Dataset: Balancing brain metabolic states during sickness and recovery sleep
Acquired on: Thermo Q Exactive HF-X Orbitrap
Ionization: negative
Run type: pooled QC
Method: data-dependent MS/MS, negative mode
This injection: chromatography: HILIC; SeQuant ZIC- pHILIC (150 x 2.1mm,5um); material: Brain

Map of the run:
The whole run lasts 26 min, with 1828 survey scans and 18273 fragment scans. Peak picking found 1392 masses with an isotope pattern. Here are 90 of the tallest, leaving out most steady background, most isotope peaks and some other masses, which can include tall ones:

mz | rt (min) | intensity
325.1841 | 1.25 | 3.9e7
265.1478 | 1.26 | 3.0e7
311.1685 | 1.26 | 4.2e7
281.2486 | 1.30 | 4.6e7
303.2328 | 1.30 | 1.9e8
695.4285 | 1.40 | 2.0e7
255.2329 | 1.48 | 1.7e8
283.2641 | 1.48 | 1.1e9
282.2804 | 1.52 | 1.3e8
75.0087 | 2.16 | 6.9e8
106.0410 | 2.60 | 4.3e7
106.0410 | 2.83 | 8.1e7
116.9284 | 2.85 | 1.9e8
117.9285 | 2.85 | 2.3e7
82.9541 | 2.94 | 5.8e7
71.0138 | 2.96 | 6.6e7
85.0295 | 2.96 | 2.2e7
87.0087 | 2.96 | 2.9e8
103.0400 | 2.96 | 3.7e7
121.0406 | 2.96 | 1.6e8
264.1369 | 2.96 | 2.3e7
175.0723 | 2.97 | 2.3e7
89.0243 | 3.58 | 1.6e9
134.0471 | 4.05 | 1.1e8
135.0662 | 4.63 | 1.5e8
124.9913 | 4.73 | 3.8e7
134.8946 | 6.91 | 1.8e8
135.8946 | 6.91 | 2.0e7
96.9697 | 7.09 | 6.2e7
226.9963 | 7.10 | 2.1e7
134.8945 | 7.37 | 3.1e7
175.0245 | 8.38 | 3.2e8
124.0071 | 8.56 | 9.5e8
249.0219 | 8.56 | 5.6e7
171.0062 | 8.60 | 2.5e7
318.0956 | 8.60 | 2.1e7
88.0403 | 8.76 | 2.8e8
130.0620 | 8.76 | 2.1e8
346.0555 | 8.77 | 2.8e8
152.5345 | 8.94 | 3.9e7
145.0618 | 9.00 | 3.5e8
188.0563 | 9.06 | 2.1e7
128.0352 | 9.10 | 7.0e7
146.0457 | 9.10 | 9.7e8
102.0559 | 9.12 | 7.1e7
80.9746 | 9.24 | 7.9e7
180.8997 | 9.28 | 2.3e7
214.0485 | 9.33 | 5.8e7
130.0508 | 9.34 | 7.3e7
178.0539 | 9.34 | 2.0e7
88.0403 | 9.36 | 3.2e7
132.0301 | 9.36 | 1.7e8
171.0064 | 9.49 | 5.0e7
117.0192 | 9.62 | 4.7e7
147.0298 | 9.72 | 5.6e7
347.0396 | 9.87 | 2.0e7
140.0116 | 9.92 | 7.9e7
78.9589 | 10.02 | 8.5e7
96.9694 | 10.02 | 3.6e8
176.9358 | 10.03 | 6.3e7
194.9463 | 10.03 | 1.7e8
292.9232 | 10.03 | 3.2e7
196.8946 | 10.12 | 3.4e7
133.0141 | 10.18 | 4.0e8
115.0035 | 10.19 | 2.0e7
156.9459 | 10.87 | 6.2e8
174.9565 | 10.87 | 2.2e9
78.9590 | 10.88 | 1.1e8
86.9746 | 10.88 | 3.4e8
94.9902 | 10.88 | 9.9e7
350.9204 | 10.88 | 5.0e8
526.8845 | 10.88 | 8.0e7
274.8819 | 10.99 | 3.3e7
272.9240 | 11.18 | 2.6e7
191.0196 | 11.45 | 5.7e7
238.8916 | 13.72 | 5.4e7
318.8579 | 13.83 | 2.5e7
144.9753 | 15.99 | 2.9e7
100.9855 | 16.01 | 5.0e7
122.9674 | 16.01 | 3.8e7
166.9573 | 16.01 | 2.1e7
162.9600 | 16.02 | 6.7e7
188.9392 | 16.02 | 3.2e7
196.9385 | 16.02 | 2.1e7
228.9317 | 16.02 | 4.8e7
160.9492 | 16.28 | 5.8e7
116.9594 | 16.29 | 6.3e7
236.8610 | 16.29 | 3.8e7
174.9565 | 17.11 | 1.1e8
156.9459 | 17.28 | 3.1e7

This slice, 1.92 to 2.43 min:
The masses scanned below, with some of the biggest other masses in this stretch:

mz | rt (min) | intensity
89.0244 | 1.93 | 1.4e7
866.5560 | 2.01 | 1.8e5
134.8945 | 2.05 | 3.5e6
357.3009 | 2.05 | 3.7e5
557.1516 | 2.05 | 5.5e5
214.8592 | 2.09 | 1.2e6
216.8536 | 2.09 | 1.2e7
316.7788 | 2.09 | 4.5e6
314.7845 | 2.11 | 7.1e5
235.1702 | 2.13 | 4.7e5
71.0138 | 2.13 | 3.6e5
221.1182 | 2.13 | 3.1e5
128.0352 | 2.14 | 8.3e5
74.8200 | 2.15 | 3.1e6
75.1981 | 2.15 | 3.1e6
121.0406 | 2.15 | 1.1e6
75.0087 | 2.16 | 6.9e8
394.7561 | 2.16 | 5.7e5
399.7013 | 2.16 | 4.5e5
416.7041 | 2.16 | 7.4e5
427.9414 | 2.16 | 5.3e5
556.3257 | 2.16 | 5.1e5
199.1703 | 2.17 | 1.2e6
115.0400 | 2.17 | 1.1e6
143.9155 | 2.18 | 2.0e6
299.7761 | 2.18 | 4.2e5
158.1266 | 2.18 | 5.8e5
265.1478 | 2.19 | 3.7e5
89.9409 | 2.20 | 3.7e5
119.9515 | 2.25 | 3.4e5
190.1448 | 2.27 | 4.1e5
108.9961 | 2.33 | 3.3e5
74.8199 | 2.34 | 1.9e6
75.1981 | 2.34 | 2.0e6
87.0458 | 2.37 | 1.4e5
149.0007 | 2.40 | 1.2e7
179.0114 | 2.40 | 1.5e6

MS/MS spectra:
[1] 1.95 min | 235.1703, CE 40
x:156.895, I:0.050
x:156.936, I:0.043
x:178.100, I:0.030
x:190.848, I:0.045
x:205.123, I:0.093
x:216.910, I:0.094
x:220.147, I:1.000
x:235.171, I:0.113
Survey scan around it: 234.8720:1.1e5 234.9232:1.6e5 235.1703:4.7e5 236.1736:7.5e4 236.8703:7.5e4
Tentative formulas, best first: C15H23O2-, score 0.89. The first would be C15H24O2 as [M-H]-. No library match.

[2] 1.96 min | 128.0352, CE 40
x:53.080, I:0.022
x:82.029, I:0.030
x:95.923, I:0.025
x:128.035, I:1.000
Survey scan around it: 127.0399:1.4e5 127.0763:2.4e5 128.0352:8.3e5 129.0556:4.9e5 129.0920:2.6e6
Ion formula C5H6NO3-; adduct and structure open.

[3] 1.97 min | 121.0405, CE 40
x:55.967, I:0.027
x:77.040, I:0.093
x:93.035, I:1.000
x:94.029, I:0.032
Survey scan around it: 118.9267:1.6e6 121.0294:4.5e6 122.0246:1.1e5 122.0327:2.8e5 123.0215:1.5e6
Ion C6H5N2O-, likely [M-H]- of C6H6N2O; structure open. The spectrum may be mixed.

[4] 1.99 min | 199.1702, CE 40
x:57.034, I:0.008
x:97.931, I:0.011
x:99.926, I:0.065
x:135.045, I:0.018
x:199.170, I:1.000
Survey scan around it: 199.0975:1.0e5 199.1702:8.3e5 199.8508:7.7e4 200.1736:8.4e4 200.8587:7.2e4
Ion formula C12H23O2-; adduct and structure open.

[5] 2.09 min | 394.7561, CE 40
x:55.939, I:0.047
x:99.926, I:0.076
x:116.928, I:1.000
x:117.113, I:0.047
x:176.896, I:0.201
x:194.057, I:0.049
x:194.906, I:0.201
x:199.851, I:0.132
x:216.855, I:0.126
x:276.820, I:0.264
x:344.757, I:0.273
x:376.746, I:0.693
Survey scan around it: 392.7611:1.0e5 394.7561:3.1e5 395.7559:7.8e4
Reads as inorganic or metal-containing ion. (p = 0.80)

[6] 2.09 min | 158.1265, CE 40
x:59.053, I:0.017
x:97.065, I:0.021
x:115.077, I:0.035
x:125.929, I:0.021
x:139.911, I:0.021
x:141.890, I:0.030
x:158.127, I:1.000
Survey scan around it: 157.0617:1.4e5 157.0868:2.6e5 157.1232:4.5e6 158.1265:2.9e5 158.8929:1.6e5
Tentative composition C9H17O2-. The selected precursor is its M+1 isotope peak.

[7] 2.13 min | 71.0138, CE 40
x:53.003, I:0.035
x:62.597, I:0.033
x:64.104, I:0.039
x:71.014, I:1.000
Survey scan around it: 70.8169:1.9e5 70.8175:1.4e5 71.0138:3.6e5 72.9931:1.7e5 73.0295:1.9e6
Ion formula C3H3O2-; adduct and structure open. This scan alone may not settle the call.

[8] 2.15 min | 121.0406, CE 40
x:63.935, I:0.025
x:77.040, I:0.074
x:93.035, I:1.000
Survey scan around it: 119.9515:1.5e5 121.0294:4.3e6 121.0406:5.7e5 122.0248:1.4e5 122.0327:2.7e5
Ion C6H5N2O-, likely [M-H]- of C6H6N2O; structure open. The spectrum may be mixed.

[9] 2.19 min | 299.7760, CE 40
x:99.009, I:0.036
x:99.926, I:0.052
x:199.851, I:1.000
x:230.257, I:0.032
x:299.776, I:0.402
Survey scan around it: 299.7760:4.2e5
Reads as inorganic or metal-containing ion. (p = 0.65)

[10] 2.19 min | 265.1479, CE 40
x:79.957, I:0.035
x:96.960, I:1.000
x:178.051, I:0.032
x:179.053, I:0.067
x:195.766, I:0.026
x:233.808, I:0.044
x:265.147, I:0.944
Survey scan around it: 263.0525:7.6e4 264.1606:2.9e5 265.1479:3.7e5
Ion C12H25O4S-, likely [M-H]- of C12H26O4S; structure open. (p = 0.88). Likely class: Organic sulfuric acids and derivatives.
Annotated peaks: 96.960 HO4S- loss of C12H24; 265.147 C12H25O4S- precursor

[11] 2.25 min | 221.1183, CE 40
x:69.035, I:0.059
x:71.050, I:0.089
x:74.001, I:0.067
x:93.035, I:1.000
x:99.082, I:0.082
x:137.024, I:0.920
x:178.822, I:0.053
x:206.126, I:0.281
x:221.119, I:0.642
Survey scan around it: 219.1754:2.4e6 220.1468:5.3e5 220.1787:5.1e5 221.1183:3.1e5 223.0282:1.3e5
[M-H]- of C13H18O3; a weak lead is Hexyl salicylate, CCCCCCOC(=O)c1ccccc1O or something close to it. (p = 0.51). Likely class: Benzene and substituted derivatives.
Possible structures for C13H18O3 [M-H]- (probability): Hexyl salicylate, CCCCCCOC(=O)c1ccccc1O 39%; not listed 61%
Annotated peaks: 69.035 C4H5O- loss of C9H12O2; 71.050 C4H7O- loss of C9H10O2; 93.035 C6H5O- loss of C7H12O2; 99.082 C6H11O- loss of C7H6O2; 137.024 C7H5O3- loss of C6H12; 221.119 C13H17O3- precursor

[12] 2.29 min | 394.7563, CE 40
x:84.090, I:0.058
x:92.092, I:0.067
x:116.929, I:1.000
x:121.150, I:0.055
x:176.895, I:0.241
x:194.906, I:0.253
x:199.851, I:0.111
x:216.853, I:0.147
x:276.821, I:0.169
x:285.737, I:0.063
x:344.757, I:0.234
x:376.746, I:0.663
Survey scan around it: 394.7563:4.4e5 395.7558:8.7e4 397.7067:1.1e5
Reads as inorganic or metal-containing ion. (p = 0.80)

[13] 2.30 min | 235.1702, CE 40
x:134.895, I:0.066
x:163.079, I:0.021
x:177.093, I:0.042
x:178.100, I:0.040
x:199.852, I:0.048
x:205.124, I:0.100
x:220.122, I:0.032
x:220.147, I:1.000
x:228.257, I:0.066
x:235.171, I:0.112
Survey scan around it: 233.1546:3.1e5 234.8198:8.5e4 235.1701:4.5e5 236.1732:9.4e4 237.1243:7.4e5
Ion C15H23O2-, likely [M-H]- of C15H24O2; structure open. (p = 0.97).
Possible structures for C15H24O2 [M-H]- (probability): 2,6-di-tert-butyl-4-methoxyphenol, COc1cc(C(C)(C)C)c(O)c(C(C)(C)C)c1 30%; 2,5-Di-tert-butyl-4-methoxyphenol, COc1cc(C(C)(C)C)c(O)cc1C(C)(C)C 16%; not listed 54%
Annotated peaks: 177.093 C11H13O2- loss of C4H10; 205.124 C13H17O2- loss of C2H6; 220.147 C14H20O2-•; 235.171 C15H23O2- precursor

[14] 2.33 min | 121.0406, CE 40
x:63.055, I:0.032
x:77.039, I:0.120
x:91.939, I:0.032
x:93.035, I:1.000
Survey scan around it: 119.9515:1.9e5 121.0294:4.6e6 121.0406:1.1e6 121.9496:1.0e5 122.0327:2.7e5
Ion formula C6H5N2O-; adduct and structure open. The spectrum may be mixed.

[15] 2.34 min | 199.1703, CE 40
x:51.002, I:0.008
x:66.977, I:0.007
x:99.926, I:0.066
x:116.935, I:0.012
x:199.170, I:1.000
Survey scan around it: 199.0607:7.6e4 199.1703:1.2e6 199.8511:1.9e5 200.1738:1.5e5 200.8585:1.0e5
Ion formula C12H23O2-; adduct and structure open.

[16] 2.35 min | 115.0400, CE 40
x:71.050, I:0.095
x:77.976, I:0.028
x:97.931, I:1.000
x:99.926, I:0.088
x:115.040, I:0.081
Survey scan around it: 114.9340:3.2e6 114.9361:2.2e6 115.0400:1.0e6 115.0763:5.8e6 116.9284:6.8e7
Ion C5H7O3-, likely [M-H]- of C5H8O3; structure open. The spectrum may be mixed.

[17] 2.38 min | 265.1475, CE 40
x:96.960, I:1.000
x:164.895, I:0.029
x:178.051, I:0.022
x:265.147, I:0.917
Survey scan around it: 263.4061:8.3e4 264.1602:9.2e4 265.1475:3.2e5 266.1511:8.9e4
Ion C12H25O4S-, likely [M-H]- of C12H26O4S; structure open. (p = 0.77).
Annotated peaks: 96.960 HO4S- loss of C12H24; 265.147 C12H25O4S- precursor

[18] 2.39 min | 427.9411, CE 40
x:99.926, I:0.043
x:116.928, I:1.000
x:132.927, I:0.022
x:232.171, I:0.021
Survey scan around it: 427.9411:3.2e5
Reads as inorganic or metal-containing ion. (p = 0.65)

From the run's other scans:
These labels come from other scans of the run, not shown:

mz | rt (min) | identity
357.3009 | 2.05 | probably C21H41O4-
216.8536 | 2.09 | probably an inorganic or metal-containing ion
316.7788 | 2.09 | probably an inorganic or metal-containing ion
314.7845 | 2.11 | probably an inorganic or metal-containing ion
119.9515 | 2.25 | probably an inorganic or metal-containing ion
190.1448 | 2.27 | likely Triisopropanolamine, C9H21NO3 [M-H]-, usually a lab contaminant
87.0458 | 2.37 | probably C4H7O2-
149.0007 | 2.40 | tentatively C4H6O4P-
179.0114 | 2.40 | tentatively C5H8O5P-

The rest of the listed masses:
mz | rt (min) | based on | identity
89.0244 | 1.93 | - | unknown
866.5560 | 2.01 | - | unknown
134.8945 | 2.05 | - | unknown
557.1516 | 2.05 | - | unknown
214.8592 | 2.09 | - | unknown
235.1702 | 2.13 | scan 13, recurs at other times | probably C15H24O2 [M-H]- (perhaps background, or a peak's tail)
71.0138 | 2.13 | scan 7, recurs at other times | probably C3H3O2- (perhaps background, or a peak's tail)
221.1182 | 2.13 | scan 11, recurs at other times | tentatively Hexyl salicylate or an isomer, C13H18O3 [M-H]- (perhaps background, or a peak's tail)
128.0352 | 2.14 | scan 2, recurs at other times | probably C5H6NO3- (perhaps background, or a peak's tail)
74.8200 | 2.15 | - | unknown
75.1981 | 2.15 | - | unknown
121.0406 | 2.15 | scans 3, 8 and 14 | probably C6H6N2O [M-H]- (the spectrum may be mixed)
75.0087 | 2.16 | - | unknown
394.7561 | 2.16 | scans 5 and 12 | probably an inorganic or metal-containing ion
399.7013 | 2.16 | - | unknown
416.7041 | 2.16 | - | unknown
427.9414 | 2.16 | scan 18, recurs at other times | probably an inorganic or metal-containing ion (perhaps background, or a peak's tail)
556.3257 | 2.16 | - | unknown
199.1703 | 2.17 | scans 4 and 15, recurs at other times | probably C12H23O2- (perhaps background, or a peak's tail)
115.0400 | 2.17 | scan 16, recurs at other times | probably C5H8O3 [M-H]- (the spectrum may be mixed) (perhaps background, or a peak's tail)
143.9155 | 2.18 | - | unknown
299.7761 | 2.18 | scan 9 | probably an inorganic or metal-containing ion
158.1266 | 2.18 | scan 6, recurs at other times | perhaps an isotope peak of C9H17O2- (perhaps background, or a peak's tail)
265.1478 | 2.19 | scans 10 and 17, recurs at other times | probably C12H26O4S [M-H]- (perhaps background, or a peak's tail)
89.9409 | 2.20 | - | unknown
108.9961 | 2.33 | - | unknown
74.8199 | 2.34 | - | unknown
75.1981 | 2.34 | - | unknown